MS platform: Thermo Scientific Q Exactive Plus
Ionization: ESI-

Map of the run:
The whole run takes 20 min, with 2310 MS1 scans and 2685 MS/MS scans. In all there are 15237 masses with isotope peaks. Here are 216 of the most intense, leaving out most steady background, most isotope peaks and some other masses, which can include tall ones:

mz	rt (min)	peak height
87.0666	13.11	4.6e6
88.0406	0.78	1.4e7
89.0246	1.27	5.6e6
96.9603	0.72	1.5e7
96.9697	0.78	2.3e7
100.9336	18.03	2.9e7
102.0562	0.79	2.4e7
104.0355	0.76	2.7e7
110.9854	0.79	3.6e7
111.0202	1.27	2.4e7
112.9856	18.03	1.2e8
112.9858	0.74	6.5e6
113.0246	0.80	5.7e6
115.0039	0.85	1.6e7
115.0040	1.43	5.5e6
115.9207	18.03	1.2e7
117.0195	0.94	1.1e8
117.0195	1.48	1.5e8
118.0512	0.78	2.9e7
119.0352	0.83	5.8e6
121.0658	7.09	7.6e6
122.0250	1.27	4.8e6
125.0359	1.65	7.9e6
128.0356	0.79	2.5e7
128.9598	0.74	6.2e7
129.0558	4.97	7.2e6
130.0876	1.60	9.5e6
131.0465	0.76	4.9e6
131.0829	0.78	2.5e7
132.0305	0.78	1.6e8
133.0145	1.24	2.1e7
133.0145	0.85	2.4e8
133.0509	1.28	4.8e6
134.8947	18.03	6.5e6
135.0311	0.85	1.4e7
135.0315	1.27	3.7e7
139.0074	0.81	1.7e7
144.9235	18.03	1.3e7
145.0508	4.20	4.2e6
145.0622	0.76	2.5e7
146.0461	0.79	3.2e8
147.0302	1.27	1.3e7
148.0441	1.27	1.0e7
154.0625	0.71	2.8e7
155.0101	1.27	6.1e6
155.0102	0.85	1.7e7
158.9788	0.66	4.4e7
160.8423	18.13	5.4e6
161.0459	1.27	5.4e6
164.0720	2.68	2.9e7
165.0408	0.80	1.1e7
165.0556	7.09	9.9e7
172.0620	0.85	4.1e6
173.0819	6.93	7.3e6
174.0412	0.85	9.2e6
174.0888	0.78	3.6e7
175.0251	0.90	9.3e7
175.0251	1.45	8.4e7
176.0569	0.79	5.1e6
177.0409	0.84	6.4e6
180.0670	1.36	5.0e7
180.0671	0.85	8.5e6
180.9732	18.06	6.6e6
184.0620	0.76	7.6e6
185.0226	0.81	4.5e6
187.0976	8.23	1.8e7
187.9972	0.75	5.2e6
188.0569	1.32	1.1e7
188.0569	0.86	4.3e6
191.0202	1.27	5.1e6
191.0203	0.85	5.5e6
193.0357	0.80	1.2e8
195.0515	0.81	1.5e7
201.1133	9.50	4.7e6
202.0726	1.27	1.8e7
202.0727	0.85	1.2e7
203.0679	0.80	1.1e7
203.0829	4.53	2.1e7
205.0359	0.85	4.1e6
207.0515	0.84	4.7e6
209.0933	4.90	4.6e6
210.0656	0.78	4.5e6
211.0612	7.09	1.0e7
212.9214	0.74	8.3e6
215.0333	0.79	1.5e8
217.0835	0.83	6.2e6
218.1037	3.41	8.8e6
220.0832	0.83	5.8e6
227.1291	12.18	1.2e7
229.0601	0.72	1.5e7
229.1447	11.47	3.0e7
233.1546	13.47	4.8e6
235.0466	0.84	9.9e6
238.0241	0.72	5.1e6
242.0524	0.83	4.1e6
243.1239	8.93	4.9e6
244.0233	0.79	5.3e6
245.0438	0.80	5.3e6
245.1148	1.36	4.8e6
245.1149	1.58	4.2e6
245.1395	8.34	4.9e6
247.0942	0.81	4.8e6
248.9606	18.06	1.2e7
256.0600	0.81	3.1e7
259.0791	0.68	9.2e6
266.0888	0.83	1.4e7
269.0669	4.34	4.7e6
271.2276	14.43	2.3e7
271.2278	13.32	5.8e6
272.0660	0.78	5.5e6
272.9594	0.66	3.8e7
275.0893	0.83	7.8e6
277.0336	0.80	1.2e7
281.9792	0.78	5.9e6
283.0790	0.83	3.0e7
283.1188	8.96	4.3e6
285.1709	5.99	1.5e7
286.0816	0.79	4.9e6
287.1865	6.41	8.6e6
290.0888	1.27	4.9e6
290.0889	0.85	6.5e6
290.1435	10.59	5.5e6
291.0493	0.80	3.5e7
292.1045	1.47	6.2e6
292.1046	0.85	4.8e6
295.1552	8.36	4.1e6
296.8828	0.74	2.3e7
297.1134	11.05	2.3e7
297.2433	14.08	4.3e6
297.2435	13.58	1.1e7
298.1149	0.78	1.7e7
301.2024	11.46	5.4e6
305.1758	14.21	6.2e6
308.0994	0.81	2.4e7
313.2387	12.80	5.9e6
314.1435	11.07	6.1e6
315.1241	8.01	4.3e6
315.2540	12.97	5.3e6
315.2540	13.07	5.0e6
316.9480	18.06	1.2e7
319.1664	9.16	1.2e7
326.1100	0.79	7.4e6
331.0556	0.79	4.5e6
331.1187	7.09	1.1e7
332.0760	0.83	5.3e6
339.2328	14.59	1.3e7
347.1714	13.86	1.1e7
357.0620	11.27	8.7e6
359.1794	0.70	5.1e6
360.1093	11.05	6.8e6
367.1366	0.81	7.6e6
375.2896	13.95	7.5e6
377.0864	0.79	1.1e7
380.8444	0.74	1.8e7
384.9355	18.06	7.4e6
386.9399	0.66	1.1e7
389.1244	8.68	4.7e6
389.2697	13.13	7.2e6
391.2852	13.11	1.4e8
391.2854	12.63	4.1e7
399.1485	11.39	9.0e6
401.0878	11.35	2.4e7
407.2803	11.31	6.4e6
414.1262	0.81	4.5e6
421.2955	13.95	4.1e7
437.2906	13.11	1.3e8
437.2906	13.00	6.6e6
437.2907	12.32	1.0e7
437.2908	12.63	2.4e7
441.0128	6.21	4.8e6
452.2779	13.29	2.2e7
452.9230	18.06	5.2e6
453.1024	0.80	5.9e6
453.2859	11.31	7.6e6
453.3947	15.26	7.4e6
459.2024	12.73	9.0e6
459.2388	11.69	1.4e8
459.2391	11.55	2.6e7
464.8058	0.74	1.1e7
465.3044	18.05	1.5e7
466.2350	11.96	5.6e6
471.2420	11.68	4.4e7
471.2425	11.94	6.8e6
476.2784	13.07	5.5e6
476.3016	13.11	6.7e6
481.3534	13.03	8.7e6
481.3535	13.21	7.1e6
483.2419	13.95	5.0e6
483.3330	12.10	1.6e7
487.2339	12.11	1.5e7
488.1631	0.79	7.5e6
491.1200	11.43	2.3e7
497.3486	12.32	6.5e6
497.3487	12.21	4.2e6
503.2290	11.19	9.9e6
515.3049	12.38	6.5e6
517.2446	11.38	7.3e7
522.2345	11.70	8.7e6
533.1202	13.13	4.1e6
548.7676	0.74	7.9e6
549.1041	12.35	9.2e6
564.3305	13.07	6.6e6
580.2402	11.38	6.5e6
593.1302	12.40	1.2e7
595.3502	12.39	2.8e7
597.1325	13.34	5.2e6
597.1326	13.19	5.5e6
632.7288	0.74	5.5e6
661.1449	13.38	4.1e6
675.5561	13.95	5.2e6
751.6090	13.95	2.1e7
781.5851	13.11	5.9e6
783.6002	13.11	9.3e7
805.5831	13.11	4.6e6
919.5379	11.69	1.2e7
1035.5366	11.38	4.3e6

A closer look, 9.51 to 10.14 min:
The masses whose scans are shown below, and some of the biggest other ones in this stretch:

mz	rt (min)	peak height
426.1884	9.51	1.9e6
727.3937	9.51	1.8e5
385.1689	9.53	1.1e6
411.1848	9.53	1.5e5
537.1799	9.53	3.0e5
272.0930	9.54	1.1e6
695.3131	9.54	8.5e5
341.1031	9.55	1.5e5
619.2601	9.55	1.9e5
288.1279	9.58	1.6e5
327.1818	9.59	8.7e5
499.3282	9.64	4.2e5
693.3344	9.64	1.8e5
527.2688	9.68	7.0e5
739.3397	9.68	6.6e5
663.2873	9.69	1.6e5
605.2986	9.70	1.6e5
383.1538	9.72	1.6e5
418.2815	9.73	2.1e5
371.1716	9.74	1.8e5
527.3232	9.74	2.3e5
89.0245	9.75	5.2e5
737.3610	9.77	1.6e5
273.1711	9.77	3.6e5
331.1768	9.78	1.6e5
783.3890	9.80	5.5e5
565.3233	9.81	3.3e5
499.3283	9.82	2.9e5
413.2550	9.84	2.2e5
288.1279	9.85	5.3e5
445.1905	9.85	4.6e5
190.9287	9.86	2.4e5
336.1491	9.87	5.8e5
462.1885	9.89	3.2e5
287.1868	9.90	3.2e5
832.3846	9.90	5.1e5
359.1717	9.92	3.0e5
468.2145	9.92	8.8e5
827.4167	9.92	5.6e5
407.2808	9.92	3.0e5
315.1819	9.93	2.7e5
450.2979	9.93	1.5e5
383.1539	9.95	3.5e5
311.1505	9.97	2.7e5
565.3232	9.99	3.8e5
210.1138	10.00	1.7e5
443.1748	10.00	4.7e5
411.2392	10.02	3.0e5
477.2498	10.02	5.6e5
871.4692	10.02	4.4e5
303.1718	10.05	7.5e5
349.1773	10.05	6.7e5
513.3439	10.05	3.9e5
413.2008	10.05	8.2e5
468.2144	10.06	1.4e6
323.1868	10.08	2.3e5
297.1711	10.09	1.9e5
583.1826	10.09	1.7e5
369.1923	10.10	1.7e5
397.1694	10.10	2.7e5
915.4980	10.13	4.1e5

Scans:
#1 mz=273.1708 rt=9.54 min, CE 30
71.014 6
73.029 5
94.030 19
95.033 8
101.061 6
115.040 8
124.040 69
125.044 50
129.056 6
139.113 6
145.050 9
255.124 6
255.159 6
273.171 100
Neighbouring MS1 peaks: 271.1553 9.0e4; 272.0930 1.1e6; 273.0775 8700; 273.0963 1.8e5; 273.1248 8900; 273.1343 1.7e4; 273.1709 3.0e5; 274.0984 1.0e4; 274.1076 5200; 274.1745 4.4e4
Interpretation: Best ion formula, uncertain: C14H25O5-. Some main peaks are unassigned, so the spectrum may be mixed.

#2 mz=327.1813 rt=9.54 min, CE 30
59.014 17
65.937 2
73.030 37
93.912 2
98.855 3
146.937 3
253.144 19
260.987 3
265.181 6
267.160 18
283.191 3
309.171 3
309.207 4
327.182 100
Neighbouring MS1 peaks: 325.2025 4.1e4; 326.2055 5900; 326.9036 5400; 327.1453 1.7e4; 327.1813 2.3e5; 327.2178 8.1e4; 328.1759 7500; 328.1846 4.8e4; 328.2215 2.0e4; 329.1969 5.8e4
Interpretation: The ion is C17H27O6-. Estimated probability 1.00.
Annotated peaks: 327.182 = C17H27O6- precursor | 309.171 = C17H25O5- | 283.191 = C16H27O4- | 267.160 = C15H23O4- | 265.181 = C16H25O3- | 253.144 = C14H21O4- | 73.030 = C3H5O2- | 59.014 = C2H3O2-

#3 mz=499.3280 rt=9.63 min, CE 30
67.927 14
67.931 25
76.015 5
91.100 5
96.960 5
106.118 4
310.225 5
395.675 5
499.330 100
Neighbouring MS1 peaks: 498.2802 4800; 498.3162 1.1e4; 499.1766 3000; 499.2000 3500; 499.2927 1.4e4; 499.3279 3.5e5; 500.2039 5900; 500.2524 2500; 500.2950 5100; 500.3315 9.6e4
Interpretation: Best ion formula, uncertain: C27H47O8-. This scan alone may not settle the call.

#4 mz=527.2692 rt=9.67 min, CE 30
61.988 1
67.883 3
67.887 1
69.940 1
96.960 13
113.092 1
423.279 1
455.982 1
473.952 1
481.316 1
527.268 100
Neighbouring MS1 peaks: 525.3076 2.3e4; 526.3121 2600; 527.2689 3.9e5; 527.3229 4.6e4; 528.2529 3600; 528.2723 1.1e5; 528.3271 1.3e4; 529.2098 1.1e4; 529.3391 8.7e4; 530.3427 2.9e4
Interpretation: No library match. Tentative formulas, best first: C27H43O8S- 0.15.

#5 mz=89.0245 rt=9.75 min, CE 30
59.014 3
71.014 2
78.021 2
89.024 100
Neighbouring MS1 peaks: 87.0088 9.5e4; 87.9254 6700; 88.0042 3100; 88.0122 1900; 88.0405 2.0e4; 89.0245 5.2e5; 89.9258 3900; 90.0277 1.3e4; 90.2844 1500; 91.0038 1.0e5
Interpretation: Likely formula C3H6O3 ([M-H]-, ion C3H5O3-). Estimated probability 0.91.
Structure candidates for C3H6O3 [M-H]-, most likely first: 2-(hydroxymethyl)oxiran-2-ol, OCC1(O)CO1 (28%) | Glyceraldehyde, O=CC(O)CO (16%) | 3-(hydroxymethyl)oxiran-2-ol, OCC1OC1O (14%) | something else (42%)
Annotated peaks: 89.024 = C3H5O3- precursor | 71.014 = C3H3O2- | 59.014 = C2H3O2-

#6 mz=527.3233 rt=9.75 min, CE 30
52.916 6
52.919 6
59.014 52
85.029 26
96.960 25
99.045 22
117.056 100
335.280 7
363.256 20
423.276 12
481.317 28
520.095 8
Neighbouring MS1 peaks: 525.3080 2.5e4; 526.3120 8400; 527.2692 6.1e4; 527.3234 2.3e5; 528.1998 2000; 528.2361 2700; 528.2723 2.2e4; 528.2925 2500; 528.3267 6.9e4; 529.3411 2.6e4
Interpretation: The ion is C28H47O9-. Estimated probability 0.95.
Annotated peaks: 481.317 = C27H45O7- | 423.276 = C24H39O6- | 335.280 = C18H39O5- | 117.056 = C5H9O3- | 99.045 = C5H7O2- | 85.029 = C4H5O2- | 59.014 = C2H3O2-

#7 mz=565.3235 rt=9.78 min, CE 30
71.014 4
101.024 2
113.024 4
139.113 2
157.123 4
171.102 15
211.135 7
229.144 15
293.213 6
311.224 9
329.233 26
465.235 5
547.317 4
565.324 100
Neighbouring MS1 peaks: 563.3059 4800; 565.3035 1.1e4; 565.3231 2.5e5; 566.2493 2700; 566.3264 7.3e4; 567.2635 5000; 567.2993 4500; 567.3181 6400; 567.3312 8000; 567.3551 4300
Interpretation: The ion is C27H49O12-. Estimated probability 0.99.
Annotated peaks: 565.324 = C27H49O12- precursor | 465.235 = C21H37O11- | 329.233 = C18H33O5- | 311.224 = C18H31O4- | 293.213 = C18H29O3- | 229.144 = C12H21O4- | 211.135 = C12H19O3- | 171.102 = C9H15O3- | 157.123 = C9H17O2- | 139.113 = C9H15O- | 113.024 = C5H5O3- | 101.024 = C4H5O3- | 71.014 = C3H3O2-

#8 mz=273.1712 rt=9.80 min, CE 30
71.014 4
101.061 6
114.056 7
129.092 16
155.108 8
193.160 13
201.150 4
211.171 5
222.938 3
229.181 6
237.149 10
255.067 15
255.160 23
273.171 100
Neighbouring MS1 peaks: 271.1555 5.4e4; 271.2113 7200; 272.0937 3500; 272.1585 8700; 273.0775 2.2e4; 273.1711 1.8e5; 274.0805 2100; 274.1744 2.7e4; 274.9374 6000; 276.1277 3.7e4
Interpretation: Likely formula C14H26O5 ([M-H]-, ion C14H25O5-). Estimated probability 0.96. Class: Fatty Acyls.
Structure candidates for C14H26O5 [M-H]-, most likely first: 7-hydroxytetradecanedioic acid, O=C(O)CCCCCCC(O)CCCCCC(=O)O (31%) | 5-hydroxytetradecanedioic acid, O=C(O)CCCCCCCCC(O)CCCC(=O)O (16%) | O=C(O)CCCCCCCC(O)CCCCC(=O)O (in silico) (5%) | CCCCCC(O)C1CC(O)C(CCCC(=O)O)O1 (4%) | something else (44%)
Annotated peaks: 273.171 = C14H25O5- precursor | 255.160 = C14H23O4- | 237.149 = C14H21O3- | 229.181 = C13H25O3- | 211.171 = C13H23O2- | 201.150 = C11H21O3- | 193.160 = C13H21O- | 155.108 = C9H15O2- | 129.092 = C7H13O2- | 101.061 = C5H9O2- | 71.014 = C3H3O2-

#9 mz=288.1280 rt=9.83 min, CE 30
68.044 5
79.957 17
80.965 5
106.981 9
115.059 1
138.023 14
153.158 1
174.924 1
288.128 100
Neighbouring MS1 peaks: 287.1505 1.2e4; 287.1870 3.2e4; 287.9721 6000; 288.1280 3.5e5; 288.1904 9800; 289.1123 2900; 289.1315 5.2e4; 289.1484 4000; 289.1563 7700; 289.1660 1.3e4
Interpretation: Likely formula C13H23NO4S ([M-H]-, ion C13H22NO4S-). Estimated probability 0.72.
Structure candidates for C13H23NO4S [M-H]-, most likely first: CC1CC2CC(C1)CC(C)(C(=O)NCS(=O)(=O)O)C2 (26%) | CC1C=CCCC(C)(C(=O)NCCS(=O)(=O)O)CC1 (10%) | O=C(NCCS(=O)(=O)O)C1CCC2CCCCC2C1 (in silico) (3%) | something else (61%)
Annotated peaks: 288.128 = C13H22NO4S- precursor | 138.023 = C3H8NO3S- | 115.059 = C6H11S- | 106.981 = C2H3O3S- | 80.965 = HO3S-

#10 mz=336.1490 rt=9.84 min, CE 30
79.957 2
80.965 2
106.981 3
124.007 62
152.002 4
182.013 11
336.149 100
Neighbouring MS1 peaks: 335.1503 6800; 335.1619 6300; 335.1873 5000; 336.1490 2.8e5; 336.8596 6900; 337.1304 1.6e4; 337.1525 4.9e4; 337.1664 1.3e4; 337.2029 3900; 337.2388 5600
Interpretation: Likely formula C14H27NO6S ([M-H]-, ion C14H26NO6S-). Estimated probability 0.76.
Structure candidates for C14H27NO6S [M-H]-, most likely first: O=C(O)CCCCCCCCCCC(=O)NCCS(=O)(=O)O (in silico) (12%) | something else (88%)
Annotated peaks: 336.149 = C14H26NO6S- precursor | 182.013 = C4H8NO5S- | 152.002 = C3H6NO4S- | 124.007 = C2H6NO3S- | 106.981 = C2H3O3S-

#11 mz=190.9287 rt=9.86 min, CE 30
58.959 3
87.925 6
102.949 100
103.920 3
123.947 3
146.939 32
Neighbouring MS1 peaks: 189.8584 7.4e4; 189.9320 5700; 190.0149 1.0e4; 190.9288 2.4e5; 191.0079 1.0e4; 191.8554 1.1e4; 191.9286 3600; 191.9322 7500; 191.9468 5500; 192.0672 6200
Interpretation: Reads as inorganic or metal-containing ion. Estimated probability 0.80.

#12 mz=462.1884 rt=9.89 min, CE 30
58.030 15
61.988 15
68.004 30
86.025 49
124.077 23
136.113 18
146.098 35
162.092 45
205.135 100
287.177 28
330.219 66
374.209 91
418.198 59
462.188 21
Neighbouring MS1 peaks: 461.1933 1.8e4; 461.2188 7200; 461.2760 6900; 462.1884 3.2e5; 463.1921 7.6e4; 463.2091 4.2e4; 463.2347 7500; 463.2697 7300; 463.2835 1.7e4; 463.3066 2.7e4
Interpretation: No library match. Tentative formulas, best first: C22H28N3O8- 0.78. If C22H28N3O8-: fragments: 418.198 C21H28N3O6-, 374.209 C20H28N3O4-, 330.219 C19H28N3O2-, 287.177 C17H23N2O2-, 205.135 C12H17N2O-, 162.092 C10H12NO-, 146.098 C10H12N-, 136.113 C9H14N-, 124.077 C7H10NO-, 86.025 C3H4NO2-, 58.030 C2H4NO-. Losses from the precursor: CO2 to 418.198.

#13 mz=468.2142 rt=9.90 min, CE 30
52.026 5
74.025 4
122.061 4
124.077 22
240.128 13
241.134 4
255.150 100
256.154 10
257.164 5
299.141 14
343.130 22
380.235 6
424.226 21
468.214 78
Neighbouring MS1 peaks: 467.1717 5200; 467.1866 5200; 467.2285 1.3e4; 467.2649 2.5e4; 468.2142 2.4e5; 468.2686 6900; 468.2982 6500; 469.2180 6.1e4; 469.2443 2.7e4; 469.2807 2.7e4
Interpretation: The ion is C25H30N3O6-. Estimated probability 0.96.
Annotated peaks: 468.214 = C25H30N3O6- precursor | 424.226 = C24H30N3O4- | 380.235 = C23H30N3O2- | 343.130 = C18H19N2O5- | 299.141 = C17H19N2O3- | 255.150 = C16H19N2O- | 240.128 = C15H16N2O-• | 124.077 = C7H10NO-

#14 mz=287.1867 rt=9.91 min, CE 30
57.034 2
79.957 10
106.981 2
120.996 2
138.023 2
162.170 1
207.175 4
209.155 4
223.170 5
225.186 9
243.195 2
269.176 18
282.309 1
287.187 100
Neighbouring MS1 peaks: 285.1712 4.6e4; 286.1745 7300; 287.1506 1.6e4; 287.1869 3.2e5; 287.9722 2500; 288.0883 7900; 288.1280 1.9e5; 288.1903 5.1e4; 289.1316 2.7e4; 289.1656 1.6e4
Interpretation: Likely formula C15H28O5 ([M-H]-, ion C15H27O5-). Estimated probability 0.94.
Structure candidates for C15H28O5 [M-H]-, most likely first: 2-hydroxypentadecanedioic acid, O=C(O)CCCCCCCCCCCCC(O)C(=O)O (17%) | 6-Hydroxypentadecanedioic acid, O=C(O)CCCCCCCCC(O)CCCCC(=O)O (15%) | 7-hydroxypentadecanedioic acid, O=C(O)CCCCCCCC(O)CCCCCC(=O)O (13%) | 8-hydroxypentadecanedioic acid, O=C(O)CCCCCCC(O)CCCCCCC(=O)O (5%) | something else (50%)
Annotated peaks: 287.187 = C15H27O5- precursor | 269.176 = C15H25O4- | 243.195 = C14H27O3- | 225.186 = C14H25O2- | 223.170 = C14H23O2- | 209.155 = C13H21O2- | 207.175 = C14H23O- | 57.034 = C3H5O-

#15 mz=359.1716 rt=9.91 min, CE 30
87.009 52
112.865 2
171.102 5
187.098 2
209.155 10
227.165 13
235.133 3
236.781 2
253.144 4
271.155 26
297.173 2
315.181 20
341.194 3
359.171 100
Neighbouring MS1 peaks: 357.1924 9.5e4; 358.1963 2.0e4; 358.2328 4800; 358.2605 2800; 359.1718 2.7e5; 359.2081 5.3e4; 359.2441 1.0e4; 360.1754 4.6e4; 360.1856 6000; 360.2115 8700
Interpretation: The ion is C17H27O8-. Estimated probability 1.00.
Annotated peaks: 359.171 = C17H27O8- precursor | 315.181 = C16H27O6- | 271.155 = C14H23O5- | 253.144 = C14H21O4- | 235.133 = C14H19O3- | 227.165 = C13H23O3- | 209.155 = C13H21O2- | 187.098 = C9H15O4- | 171.102 = C9H15O3- | 87.009 = C3H3O3-

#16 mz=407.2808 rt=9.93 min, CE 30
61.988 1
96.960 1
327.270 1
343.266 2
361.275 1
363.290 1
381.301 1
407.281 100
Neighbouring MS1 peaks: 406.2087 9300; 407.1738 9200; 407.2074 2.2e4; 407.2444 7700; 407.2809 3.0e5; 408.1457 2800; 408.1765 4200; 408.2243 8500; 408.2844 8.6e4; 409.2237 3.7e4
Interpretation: The ion is C24H39O5-. Estimated probability 1.00. Class: Steroids and steroid derivatives.
Annotated peaks: 407.281 = C24H39O5- precursor | 363.290 = C23H39O3- | 361.275 = C23H37O3- | 343.266 = C23H35O2- | 327.270 = C23H35O-

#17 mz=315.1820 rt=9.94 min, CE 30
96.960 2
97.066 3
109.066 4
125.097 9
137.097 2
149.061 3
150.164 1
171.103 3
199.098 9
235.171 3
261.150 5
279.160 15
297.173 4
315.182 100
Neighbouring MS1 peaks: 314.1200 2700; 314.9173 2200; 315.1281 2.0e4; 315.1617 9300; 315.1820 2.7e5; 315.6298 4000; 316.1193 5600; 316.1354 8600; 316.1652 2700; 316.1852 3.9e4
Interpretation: The ion is C16H27O6-. Estimated probability 0.98.
Annotated peaks: 315.182 = C16H27O6- precursor | 279.160 = C16H23O4- | 261.150 = C16H21O3- | 235.171 = C15H23O2- | 199.098 = C10H15O4- | 171.103 = C9H15O3- | 149.061 = C9H9O2- | 137.097 = C9H13O- | 125.097 = C8H13O- | 109.066 = C7H9O- | 97.066 = C6H9O-

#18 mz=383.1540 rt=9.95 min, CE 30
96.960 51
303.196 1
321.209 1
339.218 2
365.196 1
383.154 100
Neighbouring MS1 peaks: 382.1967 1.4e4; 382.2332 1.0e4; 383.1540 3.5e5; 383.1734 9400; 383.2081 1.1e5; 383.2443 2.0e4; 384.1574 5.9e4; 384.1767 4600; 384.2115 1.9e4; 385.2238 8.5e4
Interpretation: Likely formula C19H28O6S ([M-H]-, ion C19H27O6S-). Estimated probability 0.96. Class: Steroids and steroid derivatives.
Structure candidates for C19H28O6S [M-H]-, most likely first: 3beta-sulfooxy-16alpha-hydroxy-androst-5-en-17-one, CC12CCC3C(CC=C4CC(OS(=O)(=O)O)CCC43C)C1CC(O)C2=O (23%) | CC12CCC3C(C(O)C=C4CC(OS(=O)(=O)O)CCC43C)C1CCC2=O (7%) | CC12CCC3C(CC=C4CC(O)(OS(=O)(=O)O)CCC43C)C1CCC2=O (6%) | 11-ketoetiocholanolone sulfate, CC12CC(=O)C3C(CCC4CC(OS(=O)(=O)O)CCC43C)C1CCC2=O (5%) | 19-hydroxy-17-oxoandrost-5-en-3-yl sulfuric acid, CC12CCC3C(CC=C4CC(OS(=O)(=O)O)CCC43CO)C1CCC2=O (4%) | something else (55%)
Annotated peaks: 383.154 = C19H27O6S- precursor | 96.960 = HO4S-

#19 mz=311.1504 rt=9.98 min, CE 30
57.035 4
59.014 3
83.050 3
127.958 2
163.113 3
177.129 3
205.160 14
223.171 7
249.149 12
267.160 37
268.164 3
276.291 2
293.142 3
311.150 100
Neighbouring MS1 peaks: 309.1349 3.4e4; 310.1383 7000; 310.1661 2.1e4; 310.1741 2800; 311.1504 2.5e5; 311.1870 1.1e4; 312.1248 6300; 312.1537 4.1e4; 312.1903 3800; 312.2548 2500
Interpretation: Likely formula C16H24O6 ([M-H]-, ion C16H23O6-). Estimated probability 0.99.
Structure candidates for C16H24O6 [M-H]-, most likely first: CCCCC1C=CC(CCCC(=O)O)C(C(=O)O)C1C(=O)O (11%) | CC1CCC2CCOC3OC4(CCC(=O)O)CCC1C23OO4 (7%) | CC1(C(=O)O)CCCC2(C)C1CCC1(C(=O)O)OC(O)CC12 (in silico) (4%) | something else (78%)
Annotated peaks: 311.150 = C16H23O6- precursor | 267.160 = C15H23O4- | 249.149 = C15H21O3- | 223.171 = C14H23O2- | 205.160 = C14H21O- | 177.129 = C12H17O- | 163.113 = C11H15O- | 83.050 = C5H7O- | 59.014 = C2H3O2- | 57.035 = C3H5O-

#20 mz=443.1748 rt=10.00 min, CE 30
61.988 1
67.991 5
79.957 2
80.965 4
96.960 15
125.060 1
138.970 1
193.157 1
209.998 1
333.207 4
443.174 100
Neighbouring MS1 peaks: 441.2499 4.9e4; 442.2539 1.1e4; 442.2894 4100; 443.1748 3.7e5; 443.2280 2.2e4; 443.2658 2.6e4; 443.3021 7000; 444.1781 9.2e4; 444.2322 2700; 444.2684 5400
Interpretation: Likely formula C21H32O8S ([M-H]-, ion C21H31O8S-). Estimated probability 0.94. Class: Steroids and steroid derivatives.
Structure candidates for C21H32O8S [M-H]-, most likely first: CC12CCC(O)CC1CCC1C2C(=O)CC2(C)C1CCC2(O)C(=O)COS(=O)(=O)O (in silico) (13%) | something else (87%)
Annotated peaks: 443.174 = C21H31O8S- precursor | 333.207 = C20H29O4- | 138.970 = C2H3O5S- | 125.060 = C7H9O2- | 96.960 = HO4S- | 80.965 = HO3S- | 67.991 = C3O2-•

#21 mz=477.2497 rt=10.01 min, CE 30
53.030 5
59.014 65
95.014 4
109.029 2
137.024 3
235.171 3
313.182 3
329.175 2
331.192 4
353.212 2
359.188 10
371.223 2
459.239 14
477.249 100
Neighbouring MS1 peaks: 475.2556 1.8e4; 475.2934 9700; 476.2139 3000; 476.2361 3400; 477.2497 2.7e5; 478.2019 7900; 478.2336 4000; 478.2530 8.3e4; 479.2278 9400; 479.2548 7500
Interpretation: Best ion formula, uncertain: C26H37O8-. Estimated probability 0.81.
Structure candidates for C25H36O6 [M+HCOO]-, most likely first: Oleandrigenin, CC(=O)OC1CC2(O)C3CCC4CC(O)CCC4(C)C3CCC2(C)C1C1=CC(=O)OC1 (17%) | 3-O-Acetylperiplogenin, CC(=O)OC1CCC2(C)C3CCC4(C)C(C5=CC(=O)OC5)CCC4(O)C3CCC2(O)C1 (4%) | something else (79%)
Annotated peaks: 477.249 = C26H37O8- precursor | 459.239 = C26H35O7- | 359.188 = C21H27O5- | 331.192 = C20H27O4- | 313.182 = C20H25O3- | 235.171 = C15H23O2- | 137.024 = C7H5O3- | 95.014 = C5H3O2- | 59.014 = C2H3O2-

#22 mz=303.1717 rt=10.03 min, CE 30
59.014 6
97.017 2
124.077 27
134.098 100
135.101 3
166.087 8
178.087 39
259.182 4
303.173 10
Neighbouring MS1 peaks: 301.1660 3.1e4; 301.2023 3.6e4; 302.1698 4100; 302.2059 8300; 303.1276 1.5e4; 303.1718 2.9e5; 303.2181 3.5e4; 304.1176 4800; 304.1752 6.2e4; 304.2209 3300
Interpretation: Best ion formula, uncertain: C17H23N2O3-. Estimated probability 0.58.
Annotated peaks: 303.173 = C17H23N2O3- precursor | 178.087 = C10H12NO2- | 166.087 = C9H12NO2- | 134.098 = C9H12N- | 124.077 = C7H10NO- | 59.014 = C2H3O2-

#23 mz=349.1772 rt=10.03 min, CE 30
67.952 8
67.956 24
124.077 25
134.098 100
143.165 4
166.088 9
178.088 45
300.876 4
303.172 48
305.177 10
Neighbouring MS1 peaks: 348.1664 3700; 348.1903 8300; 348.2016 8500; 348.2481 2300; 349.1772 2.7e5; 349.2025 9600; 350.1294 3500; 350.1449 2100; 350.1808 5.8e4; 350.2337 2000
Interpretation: Best ion formula, uncertain: C18H25N2O5-. Estimated probability 0.87.
Annotated peaks: 303.172 = C17H23N2O3- | 178.088 = C10H12NO2- | 166.088 = C9H12NO2- | 134.098 = C9H12N- | 124.077 = C7H10NO-

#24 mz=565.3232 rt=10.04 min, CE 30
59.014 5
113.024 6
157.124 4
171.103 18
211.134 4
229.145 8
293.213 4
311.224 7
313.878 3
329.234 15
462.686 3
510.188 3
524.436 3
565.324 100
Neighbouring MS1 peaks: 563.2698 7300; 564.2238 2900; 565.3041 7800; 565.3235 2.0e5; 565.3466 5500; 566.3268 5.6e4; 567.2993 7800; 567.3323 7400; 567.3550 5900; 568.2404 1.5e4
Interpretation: The ion is C27H49O12-. Estimated probability 0.99.
Annotated peaks: 565.324 = C27H49O12- precursor | 329.234 = C18H33O5- | 311.224 = C18H31O4- | 293.213 = C18H29O3- | 229.145 = C12H21O4- | 211.134 = C12H19O3- | 171.103 = C9H15O3- | 157.124 = C9H17O2- | 113.024 = C5H5O3- | 59.014 = C2H3O2-

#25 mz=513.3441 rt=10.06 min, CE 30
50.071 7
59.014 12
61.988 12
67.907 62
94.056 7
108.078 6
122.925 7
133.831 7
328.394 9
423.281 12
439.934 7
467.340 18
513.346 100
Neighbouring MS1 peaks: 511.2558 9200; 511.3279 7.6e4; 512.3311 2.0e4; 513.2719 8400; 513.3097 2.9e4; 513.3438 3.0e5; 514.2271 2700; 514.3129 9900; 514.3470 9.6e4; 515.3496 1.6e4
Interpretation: The ion is C28H49O8-. This scan alone may not settle the call.

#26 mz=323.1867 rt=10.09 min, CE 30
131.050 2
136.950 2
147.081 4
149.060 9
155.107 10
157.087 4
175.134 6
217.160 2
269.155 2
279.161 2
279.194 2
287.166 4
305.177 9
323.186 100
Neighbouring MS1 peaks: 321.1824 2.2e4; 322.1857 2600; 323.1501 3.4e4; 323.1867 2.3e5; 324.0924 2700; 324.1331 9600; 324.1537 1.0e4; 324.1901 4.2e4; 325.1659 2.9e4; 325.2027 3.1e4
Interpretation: The ion is C18H27O5-. Estimated probability 0.99.
Annotated peaks: 323.186 = C18H27O5- precursor | 305.177 = C18H25O4- | 287.166 = C18H23O3- | 279.161 = C16H23O4- | 269.155 = C18H21O2- | 217.160 = C15H21O- | 175.134 = C9H19O3- | 157.087 = C8H13O3- | 155.107 = C9H15O2- | 149.060 = C9H9O2- | 147.081 = C10H11O- | 131.050 = C9H7O-

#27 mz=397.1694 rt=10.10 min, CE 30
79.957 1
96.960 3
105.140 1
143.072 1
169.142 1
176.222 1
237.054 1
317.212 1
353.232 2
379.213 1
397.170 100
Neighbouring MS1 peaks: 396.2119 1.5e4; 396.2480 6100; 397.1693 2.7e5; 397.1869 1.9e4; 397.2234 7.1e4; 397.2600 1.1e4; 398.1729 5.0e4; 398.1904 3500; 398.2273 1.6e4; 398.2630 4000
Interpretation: The ion is C20H29O6S-. Another ion of the same compound would help confirm this.

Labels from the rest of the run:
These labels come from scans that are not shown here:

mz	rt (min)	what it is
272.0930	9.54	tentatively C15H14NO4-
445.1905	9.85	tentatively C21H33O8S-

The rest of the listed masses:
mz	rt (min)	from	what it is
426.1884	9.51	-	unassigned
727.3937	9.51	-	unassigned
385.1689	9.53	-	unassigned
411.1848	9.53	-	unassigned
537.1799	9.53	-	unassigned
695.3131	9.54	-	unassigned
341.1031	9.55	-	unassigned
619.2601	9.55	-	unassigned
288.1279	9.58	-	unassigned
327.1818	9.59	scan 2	C17H27O6-
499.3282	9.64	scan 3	tentatively C27H47O8-
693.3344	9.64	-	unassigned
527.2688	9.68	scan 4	unassigned
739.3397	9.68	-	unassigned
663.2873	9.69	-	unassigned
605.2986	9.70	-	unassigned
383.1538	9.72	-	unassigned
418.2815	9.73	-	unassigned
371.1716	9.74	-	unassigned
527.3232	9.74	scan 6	C28H47O9-
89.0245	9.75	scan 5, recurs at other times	probably C3H6O3 [M-H]- (perhaps background, or a peak's tail)
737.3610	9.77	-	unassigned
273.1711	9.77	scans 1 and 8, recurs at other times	probably C14H26O5 [M-H]- (perhaps background, or a peak's tail)
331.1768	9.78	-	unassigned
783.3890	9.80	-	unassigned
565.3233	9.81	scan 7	C27H49O12-
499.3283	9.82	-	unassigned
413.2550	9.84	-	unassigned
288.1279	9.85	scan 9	probably C13H23NO4S [M-H]-
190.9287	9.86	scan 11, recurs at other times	probably an inorganic or metal-containing ion (perhaps background, or a peak's tail)
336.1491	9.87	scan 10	probably C14H27NO6S [M-H]-
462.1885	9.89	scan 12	unassigned
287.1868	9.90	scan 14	probably C15H28O5 [M-H]-
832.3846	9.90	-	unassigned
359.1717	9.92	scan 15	C17H27O8-
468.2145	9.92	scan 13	C25H30N3O6-
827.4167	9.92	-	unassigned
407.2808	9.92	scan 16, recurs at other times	C24H39O5- (perhaps background, or a peak's tail)
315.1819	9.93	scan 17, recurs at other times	C16H27O6- (perhaps background, or a peak's tail)
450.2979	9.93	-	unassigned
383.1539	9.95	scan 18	probably C19H28O6S [M-H]-
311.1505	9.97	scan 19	probably C16H24O6 [M-H]-
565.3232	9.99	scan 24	C27H49O12-
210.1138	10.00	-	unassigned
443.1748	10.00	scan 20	probably C21H32O8S [M-H]-
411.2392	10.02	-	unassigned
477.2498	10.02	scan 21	tentatively C26H37O8-
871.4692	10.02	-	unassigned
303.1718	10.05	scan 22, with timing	C17H23N2O3-, probably an in-source fragment of the molecule that gives 349.1773 (tentatively C18H25N2O5-)
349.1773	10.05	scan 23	tentatively C18H25N2O5-
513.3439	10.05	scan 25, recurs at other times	probably C28H49O8- (perhaps background, or a peak's tail)
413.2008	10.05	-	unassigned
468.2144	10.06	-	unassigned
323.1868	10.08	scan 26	C18H27O5-
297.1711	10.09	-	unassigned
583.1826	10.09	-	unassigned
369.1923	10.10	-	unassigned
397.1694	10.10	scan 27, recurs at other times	probably C20H29O6S- (perhaps background, or a peak's tail)
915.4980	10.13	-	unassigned